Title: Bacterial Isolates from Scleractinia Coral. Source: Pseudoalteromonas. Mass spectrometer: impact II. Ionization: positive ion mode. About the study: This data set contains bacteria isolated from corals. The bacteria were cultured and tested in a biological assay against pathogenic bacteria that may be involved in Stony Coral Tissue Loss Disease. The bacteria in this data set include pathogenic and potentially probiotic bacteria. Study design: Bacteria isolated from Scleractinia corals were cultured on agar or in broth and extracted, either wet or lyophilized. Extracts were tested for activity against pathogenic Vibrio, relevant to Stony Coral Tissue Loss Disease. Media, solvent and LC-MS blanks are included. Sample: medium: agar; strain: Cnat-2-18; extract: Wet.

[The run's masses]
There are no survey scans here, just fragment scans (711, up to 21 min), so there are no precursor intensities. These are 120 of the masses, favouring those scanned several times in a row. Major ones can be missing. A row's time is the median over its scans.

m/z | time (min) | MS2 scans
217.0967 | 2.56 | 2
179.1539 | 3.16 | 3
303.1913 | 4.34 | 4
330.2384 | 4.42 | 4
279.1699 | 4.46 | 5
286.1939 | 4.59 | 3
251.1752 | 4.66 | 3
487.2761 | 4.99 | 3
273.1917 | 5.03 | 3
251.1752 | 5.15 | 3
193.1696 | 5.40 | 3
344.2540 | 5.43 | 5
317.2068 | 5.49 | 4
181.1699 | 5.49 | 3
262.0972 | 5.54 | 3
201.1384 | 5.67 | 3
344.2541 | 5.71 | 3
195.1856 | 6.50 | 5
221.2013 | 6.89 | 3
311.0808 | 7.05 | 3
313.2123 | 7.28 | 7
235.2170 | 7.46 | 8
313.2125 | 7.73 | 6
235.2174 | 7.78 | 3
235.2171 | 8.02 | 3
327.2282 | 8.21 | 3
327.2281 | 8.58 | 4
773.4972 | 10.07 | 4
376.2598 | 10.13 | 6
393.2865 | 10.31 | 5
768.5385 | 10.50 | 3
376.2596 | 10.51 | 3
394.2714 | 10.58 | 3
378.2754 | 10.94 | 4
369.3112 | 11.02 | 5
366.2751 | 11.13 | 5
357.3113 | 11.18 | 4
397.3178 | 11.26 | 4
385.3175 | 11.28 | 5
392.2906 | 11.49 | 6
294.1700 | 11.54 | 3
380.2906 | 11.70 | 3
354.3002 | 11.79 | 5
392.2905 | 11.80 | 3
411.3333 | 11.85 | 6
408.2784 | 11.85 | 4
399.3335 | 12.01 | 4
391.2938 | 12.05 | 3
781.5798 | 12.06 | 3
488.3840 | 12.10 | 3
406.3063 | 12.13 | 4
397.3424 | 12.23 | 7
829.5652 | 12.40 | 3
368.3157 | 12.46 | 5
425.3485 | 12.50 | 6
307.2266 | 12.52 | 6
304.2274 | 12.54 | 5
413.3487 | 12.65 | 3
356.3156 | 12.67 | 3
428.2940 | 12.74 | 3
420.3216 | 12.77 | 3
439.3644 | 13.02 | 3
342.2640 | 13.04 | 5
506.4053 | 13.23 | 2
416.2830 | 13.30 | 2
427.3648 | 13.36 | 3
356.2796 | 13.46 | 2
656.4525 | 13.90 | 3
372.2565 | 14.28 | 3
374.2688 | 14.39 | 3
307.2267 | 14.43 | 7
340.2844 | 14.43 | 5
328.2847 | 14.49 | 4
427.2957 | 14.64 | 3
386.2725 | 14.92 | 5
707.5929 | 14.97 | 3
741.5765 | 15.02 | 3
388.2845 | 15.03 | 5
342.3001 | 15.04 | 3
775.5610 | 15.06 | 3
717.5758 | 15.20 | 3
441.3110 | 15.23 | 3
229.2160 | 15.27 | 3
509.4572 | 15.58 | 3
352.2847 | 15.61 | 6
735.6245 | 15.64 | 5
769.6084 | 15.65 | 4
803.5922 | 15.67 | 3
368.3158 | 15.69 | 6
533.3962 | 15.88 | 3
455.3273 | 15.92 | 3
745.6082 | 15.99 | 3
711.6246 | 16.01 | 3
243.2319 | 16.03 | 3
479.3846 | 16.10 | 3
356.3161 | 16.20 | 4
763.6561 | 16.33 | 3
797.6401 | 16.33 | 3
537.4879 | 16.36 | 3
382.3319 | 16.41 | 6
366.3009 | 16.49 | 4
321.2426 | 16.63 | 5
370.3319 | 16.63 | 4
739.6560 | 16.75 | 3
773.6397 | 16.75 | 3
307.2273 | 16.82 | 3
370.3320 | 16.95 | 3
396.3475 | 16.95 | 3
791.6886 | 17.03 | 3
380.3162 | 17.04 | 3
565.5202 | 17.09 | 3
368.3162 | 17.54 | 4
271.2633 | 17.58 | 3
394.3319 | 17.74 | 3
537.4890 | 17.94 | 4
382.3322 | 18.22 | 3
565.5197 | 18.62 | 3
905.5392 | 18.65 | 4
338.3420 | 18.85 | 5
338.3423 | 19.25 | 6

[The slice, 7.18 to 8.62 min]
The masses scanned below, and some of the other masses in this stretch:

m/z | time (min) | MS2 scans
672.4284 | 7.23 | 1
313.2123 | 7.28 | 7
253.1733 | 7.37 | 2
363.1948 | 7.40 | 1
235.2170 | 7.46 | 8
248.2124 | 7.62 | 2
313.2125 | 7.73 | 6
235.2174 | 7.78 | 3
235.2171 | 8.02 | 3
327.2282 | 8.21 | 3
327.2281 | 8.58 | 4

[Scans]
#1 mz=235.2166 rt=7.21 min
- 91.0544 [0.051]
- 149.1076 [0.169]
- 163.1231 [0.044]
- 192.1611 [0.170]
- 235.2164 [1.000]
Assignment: C15H27N2+; most likely C15H26N2 as [M+H]+. No structure assigned. Likely class: Organonitrogen compounds.
Possible structures for C15H26N2 [M+H]+ (probability): 22% 1-N,4-N,4-N-tripropylbenzene-1,4-diamine, CCCNc1ccc(N(CCC)CCC)cc1 | 78% none of these
Fragment ions: 235.2164 precursor | 192.1611 C12H20N2+• | 163.1231 C10H15N2+ | 149.1076 C9H13N2+ | 91.0544 C7H7+

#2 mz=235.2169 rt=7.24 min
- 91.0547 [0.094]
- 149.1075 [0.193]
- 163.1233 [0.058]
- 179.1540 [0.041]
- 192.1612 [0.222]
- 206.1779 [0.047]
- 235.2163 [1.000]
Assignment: C15H27N2+; most likely C15H26N2 as [M+H]+. No structure assigned.
Fragment ions: 235.2163 precursor | 206.1779 C13H22N2+• | 192.1612 C12H20N2+• | 179.1540 C11H19N2+ | 163.1233 C10H15N2+ | 149.1075 C9H13N2+ | 91.0547 C7H7+

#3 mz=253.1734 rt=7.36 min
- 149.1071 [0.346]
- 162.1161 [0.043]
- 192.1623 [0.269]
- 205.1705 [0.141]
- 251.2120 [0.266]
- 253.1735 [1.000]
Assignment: Mass differences fit CH4S to 205.1705. Low-mass fragments fit 149.1071 C9H13N2+. No confident formula. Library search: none.

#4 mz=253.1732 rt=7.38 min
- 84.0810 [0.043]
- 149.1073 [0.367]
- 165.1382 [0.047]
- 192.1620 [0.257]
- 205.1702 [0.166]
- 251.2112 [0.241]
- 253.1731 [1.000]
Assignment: Mass differences fit CH4S to 205.1702. Low-mass fragments fit 165.1382 C10H17N2+, 149.1073 C9H13N2+, 84.0810 C5H10N+. No confident formula. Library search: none.

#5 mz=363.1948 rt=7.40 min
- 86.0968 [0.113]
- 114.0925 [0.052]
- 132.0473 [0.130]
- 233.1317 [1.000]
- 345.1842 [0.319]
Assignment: Mass differences fit H2O to 345.1842. Candidate ion formulas, none certain: C16H31N2O5S+, score 0.72. If right, neutral C16H30N2O5S, [M+H]+. Assuming C16H31N2O5S+: fragment formulas: 345.1842 C16H29N2O4S+, 233.1317 C10H21N2O2S+, 132.0473 C5H10NOS+, 86.0968 C5H12N+. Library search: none.

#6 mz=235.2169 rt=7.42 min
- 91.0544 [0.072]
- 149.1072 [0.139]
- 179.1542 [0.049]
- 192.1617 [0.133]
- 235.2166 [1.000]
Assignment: Ion formula C15H27N2+; adduct and structure open.
Fragment ions: 235.2166 precursor | 192.1617 C12H20N2+• | 179.1542 C11H19N2+ | 149.1072 C9H13N2+ | 91.0544 C7H7+

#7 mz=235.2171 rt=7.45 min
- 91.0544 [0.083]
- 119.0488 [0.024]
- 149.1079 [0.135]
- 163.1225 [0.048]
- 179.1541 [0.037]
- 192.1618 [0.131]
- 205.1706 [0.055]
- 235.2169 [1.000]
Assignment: C15H27N2+; most likely C15H26N2 as [M+H]+. No structure assigned.
Fragment ions: 235.2169 precursor | 205.1706 C13H21N2+ | 192.1618 C12H20N2+• | 179.1541 C11H19N2+ | 163.1225 C10H15N2+ | 149.1079 C9H13N2+ | 91.0544 C7H7+

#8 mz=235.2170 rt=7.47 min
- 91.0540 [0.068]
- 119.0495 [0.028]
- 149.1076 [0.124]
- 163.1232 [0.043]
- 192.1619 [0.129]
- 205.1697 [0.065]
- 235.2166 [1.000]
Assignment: C15H27N2+; most likely C15H26N2 as [M+H]+. No structure assigned. Likely class: Organonitrogen compounds.
Possible structures for C15H26N2 [M+H]+ (probability): 22% 1-N,4-N,4-N-tripropylbenzene-1,4-diamine, CCCNc1ccc(N(CCC)CCC)cc1 | 78% none of these
Fragment ions: 235.2166 precursor | 205.1697 C13H21N2+ | 192.1619 C12H20N2+• | 163.1232 C10H15N2+ | 149.1076 C9H13N2+ | 91.0540 C7H7+

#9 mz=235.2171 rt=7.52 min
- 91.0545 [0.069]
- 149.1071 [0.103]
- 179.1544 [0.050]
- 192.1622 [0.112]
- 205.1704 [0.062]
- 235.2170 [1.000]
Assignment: Ion formula C15H27N2+; adduct and structure open.
Fragment ions: 235.2170 precursor | 205.1704 C13H21N2+ | 192.1622 C12H20N2+• | 179.1544 C11H19N2+ | 149.1071 C9H13N2+ | 91.0545 C7H7+

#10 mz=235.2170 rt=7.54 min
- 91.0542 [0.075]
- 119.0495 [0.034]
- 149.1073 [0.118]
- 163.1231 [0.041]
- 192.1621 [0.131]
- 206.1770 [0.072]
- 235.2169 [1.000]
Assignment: C15H27N2+; most likely C15H26N2 as [M+H]+. No structure assigned. Likely class: Organonitrogen compounds.
Possible structures for C15H26N2 [M+H]+ (probability): 22% 1-N,4-N,4-N-tripropylbenzene-1,4-diamine, CCCNc1ccc(N(CCC)CCC)cc1 | 78% none of these
Fragment ions: 235.2169 precursor | 206.1770 C13H22N2+• | 192.1621 C12H20N2+• | 163.1231 C10H15N2+ | 149.1073 C9H13N2+ | 91.0542 C7H7+

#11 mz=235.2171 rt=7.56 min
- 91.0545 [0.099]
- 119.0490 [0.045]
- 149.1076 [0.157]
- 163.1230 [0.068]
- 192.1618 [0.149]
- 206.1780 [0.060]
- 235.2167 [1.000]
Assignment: C15H27N2+; most likely C15H26N2 as [M+H]+. No structure assigned. Likely class: Organonitrogen compounds.
Possible structures for C15H26N2 [M+H]+ (probability): 22% 1-N,4-N,4-N-tripropylbenzene-1,4-diamine, CCCNc1ccc(N(CCC)CCC)cc1 | 78% none of these
Fragment ions: 235.2167 precursor | 206.1780 C13H22N2+• | 192.1618 C12H20N2+• | 163.1230 C10H15N2+ | 149.1076 C9H13N2+ | 91.0545 C7H7+

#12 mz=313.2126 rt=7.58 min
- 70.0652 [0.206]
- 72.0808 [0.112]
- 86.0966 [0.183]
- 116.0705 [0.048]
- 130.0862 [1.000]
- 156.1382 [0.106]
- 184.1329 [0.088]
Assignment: C16H29N2O4+; most likely C16H28N2O4 as [M+H]+. No structure assigned. Likely class: Carboxylic acids and derivatives.
Possible structures for C16H28N2O4 [M+H]+ (probability): 11% CCCC(=O)NC(C(=O)N1CCCC1C(=O)OC)C(C)CC (in silico) | 3% CCCC(=O)NC(CC(C)C)C(=O)N1CCCC1C(=O)OC (in silico) | 86% none of these
Fragment ions: 184.1329 C10H18NO2+ | 156.1382 C9H18NO+ | 130.0862 C6H12NO2+ | 116.0705 C5H10NO2+ | 86.0966 C5H12N+ | 72.0808 C4H10N+ | 70.0652 C4H8N+

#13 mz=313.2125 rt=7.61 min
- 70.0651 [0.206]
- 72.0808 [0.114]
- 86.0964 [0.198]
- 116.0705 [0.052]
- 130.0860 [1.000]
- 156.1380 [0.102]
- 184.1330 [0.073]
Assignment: C16H29N2O4+; most likely C16H28N2O4 as [M+H]+. No structure assigned. Likely class: Carboxylic acids and derivatives.
Possible structures for C16H28N2O4 [M+H]+ (probability): 11% CCCC(=O)NC(C(=O)N1CCCC1C(=O)OC)C(C)CC (in silico) | 3% CCCC(=O)NC(CC(C)C)C(=O)N1CCCC1C(=O)OC (in silico) | 86% none of these
Fragment ions: 184.1330 C10H18NO2+ | 156.1380 C9H18NO+ | 130.0860 C6H12NO2+ | 116.0705 C5H10NO2+ | 86.0964 C5H12N+ | 72.0808 C4H10N+ | 70.0651 C4H8N+

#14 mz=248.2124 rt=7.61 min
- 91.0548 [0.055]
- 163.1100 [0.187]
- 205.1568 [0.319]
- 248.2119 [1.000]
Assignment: C15H26N3+; most likely C15H25N3 as [M+H]+. No structure assigned. This scan alone may not settle the call.
Fragment ions: 248.2119 precursor | 205.1568 C12H19N3+• | 163.1100 C9H13N3+• | 91.0548 C7H7+

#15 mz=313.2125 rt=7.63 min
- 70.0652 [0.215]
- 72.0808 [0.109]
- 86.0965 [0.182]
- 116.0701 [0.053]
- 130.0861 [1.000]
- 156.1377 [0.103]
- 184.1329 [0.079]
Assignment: C16H29N2O4+; most likely C16H28N2O4 as [M+H]+. No structure assigned. Likely class: Carboxylic acids and derivatives.
Possible structures for C16H28N2O4 [M+H]+ (probability): 11% CCCC(=O)NC(C(=O)N1CCCC1C(=O)OC)C(C)CC (in silico) | 3% CCCC(=O)NC(CC(C)C)C(=O)N1CCCC1C(=O)OC (in silico) | 86% none of these
Fragment ions: 184.1329 C10H18NO2+ | 156.1377 C9H18NO+ | 130.0861 C6H12NO2+ | 116.0701 C5H10NO2+ | 86.0965 C5H12N+ | 72.0808 C4H10N+ | 70.0652 C4H8N+

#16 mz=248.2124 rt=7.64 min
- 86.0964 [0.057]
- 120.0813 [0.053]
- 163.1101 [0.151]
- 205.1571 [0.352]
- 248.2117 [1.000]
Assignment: C15H26N3+; most likely C15H25N3 as [M+H]+. No structure assigned.
Fragment ions: 248.2117 precursor | 205.1571 C12H19N3+• | 163.1101 C9H13N3+• | 120.0813 C8H10N+ | 86.0964 C5H12N+

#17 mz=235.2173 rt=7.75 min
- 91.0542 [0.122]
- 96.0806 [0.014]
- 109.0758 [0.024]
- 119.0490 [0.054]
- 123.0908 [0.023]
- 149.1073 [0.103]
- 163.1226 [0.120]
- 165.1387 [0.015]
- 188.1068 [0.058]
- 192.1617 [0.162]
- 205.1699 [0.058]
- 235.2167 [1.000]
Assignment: C15H27N2+; most likely C15H26N2 as [M+H]+. No structure assigned.
Fragment ions: 235.2167 precursor | 205.1699 C13H21N2+ | 192.1617 C12H20N2+• | 165.1387 C10H17N2+ | 163.1226 C10H15N2+ | 149.1073 C9H13N2+ | 123.0908 C7H11N2+ | 109.0758 C6H9N2+ | 96.0806 C6H10N+ | 91.0542 C7H7+

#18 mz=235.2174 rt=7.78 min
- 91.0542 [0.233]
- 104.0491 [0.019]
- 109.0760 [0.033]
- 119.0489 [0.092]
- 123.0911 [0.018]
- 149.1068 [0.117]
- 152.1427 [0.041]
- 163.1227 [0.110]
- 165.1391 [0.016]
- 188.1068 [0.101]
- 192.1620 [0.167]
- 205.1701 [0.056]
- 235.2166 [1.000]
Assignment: C15H27N2+; most likely C15H26N2 as [M+H]+. No structure assigned.
Fragment ions: 235.2166 precursor | 205.1701 C13H21N2+ | 192.1620 C12H20N2+• | 165.1391 C10H17N2+ | 163.1227 C10H15N2+ | 152.1427 C10H18N+ | 149.1068 C9H13N2+ | 123.0911 C7H11N2+ | 109.0760 C6H9N2+ | 104.0491 C7H6N+ | 91.0542 C7H7+

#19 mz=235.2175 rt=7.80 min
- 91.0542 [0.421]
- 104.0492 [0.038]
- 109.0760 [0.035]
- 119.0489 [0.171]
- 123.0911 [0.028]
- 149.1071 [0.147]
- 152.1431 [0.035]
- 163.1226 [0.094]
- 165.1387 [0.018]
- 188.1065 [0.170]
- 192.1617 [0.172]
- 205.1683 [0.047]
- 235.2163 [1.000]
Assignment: C15H27N2+; most likely C15H26N2 as [M+H]+. No structure assigned.
Fragment ions: 235.2163 precursor | 192.1617 C12H20N2+• | 165.1387 C10H17N2+ | 163.1226 C10H15N2+ | 152.1431 C10H18N+ | 149.1071 C9H13N2+ | 123.0911 C7H11N2+ | 109.0760 C6H9N2+ | 104.0492 C7H6N+ | 91.0542 C7H7+

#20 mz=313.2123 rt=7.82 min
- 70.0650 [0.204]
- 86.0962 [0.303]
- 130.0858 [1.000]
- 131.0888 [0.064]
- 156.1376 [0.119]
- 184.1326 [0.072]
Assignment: C16H29N2O4+; most likely C16H28N2O4 as [M+H]+. No structure assigned. Likely class: Carboxylic acids and derivatives.
Possible structures for C16H28N2O4 [M+H]+ (probability): 11% CCCC(=O)NC(C(=O)N1CCCC1C(=O)OC)C(C)CC (in silico) | 3% CCCC(=O)NC(CC(C)C)C(=O)N1CCCC1C(=O)OC (in silico) | 86% none of these
Fragment ions: 184.1326 C10H18NO2+ | 156.1376 C9H18NO+ | 130.0858 C6H12NO2+ | 86.0962 C5H12N+ | 70.0650 C4H8N+

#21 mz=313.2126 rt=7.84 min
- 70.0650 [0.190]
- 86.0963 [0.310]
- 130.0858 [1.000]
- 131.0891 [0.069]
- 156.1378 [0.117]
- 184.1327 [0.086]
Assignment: C16H29N2O4+; most likely C16H28N2O4 as [M+H]+. No structure assigned. Likely class: Carboxylic acids and derivatives.
Possible structures for C16H28N2O4 [M+H]+ (probability): 11% CCCC(=O)NC(C(=O)N1CCCC1C(=O)OC)C(C)CC (in silico) | 3% CCCC(=O)NC(CC(C)C)C(=O)N1CCCC1C(=O)OC (in silico) | 86% none of these
Fragment ions: 184.1327 C10H18NO2+ | 156.1378 C9H18NO+ | 130.0858 C6H12NO2+ | 86.0963 C5H12N+ | 70.0650 C4H8N+

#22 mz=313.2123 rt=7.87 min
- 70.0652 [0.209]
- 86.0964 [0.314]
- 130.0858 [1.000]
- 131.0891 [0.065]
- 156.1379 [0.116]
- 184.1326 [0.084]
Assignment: C16H29N2O4+; most likely C16H28N2O4 as [M+H]+. No structure assigned. Likely class: Carboxylic acids and derivatives.
Possible structures for C16H28N2O4 [M+H]+ (probability): 11% CCCC(=O)NC(C(=O)N1CCCC1C(=O)OC)C(C)CC (in silico) | 3% CCCC(=O)NC(CC(C)C)C(=O)N1CCCC1C(=O)OC (in silico) | 86% none of these
Fragment ions: 184.1326 C10H18NO2+ | 156.1379 C9H18NO+ | 130.0858 C6H12NO2+ | 86.0964 C5H12N+ | 70.0652 C4H8N+

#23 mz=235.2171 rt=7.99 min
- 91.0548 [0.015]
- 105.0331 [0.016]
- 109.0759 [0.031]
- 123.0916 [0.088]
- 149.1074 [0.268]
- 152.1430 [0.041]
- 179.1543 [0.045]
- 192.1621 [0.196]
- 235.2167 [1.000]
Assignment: C15H27N2+; most likely C15H26N2 as [M+H]+. No structure assigned.
Fragment ions: 235.2167 precursor | 192.1621 C12H20N2+• | 179.1543 C11H19N2+ | 152.1430 C10H18N+ | 149.1074 C9H13N2+ | 123.0916 C7H11N2+ | 109.0759 C6H9N2+ | 91.0548 C7H7+

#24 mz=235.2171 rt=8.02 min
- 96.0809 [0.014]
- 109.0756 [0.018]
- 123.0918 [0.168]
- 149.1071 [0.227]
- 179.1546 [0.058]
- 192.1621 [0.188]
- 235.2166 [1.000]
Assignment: C15H27N2+; most likely C15H26N2 as [M+H]+. No structure assigned.
Fragment ions: 235.2166 precursor | 192.1621 C12H20N2+• | 179.1546 C11H19N2+ | 149.1071 C9H13N2+ | 123.0918 C7H11N2+ | 109.0756 C6H9N2+ | 96.0809 C6H10N+

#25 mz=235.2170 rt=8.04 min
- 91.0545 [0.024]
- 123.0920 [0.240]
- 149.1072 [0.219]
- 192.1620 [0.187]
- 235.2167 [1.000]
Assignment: C15H27N2+; most likely C15H26N2 as [M+H]+. No structure assigned.
Fragment ions: 235.2167 precursor | 192.1620 C12H20N2+• | 149.1072 C9H13N2+ | 123.0920 C7H11N2+ | 91.0545 C7H7+

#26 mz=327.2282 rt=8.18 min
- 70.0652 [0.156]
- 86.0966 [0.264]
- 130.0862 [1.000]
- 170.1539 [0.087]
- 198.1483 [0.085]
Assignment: C17H31N2O4+; most likely C17H30N2O4 as [M+H]+. No structure assigned. Likely class: Carboxylic acids and derivatives.
Fragment ions: 198.1483 C11H20NO2+ | 170.1539 C10H20NO+ | 130.0862 C6H12NO2+ | 86.0966 C5H12N+ | 70.0652 C4H8N+

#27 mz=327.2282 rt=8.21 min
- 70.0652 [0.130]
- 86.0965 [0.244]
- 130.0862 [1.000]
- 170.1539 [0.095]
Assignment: C17H31N2O4+; most likely C17H30N2O4 as [M+H]+. No structure assigned. Likely class: Carboxylic acids and derivatives.
Fragment ions: 170.1539 C10H20NO+ | 130.0862 C6H12NO2+ | 86.0965 C5H12N+ | 70.0652 C4H8N+

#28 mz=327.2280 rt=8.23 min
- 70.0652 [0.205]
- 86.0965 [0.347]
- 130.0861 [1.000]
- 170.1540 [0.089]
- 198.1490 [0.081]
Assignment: Ion formula C17H31N2O4+; adduct and structure open. Likely class: Carboxylic acids and derivatives.
Fragment ions: 198.1490 C11H20NO2+ | 170.1540 C10H20NO+ | 130.0861 C6H12NO2+ | 86.0965 C5H12N+ | 70.0652 C4H8N+

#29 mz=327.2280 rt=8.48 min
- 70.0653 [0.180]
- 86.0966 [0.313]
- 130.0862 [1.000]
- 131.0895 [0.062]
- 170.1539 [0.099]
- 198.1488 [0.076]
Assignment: Ion formula C17H31N2O4+; adduct and structure open. Likely class: Carboxylic acids and derivatives.
Fragment ions: 198.1488 C11H20NO2+ | 170.1539 C10H20NO+ | 130.0862 C6H12NO2+ | 86.0966 C5H12N+ | 70.0653 C4H8N+

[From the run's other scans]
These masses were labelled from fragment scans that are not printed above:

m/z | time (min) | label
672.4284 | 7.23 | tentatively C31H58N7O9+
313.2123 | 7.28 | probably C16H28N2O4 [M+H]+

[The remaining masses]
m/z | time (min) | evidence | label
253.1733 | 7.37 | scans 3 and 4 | unknown
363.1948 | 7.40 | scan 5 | unknown
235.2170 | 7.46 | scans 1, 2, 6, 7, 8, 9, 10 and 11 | probably C15H26N2 [M+H]+
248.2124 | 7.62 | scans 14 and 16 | probably C15H25N3 [M+H]+
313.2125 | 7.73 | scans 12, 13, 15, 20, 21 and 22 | probably C16H28N2O4 [M+H]+
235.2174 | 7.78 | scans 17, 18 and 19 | probably C15H26N2 [M+H]+
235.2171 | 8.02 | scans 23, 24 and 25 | probably C15H26N2 [M+H]+
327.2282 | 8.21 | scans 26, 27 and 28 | probably C17H30N2O4 [M+H]+
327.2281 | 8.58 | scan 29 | C17H31N2O4+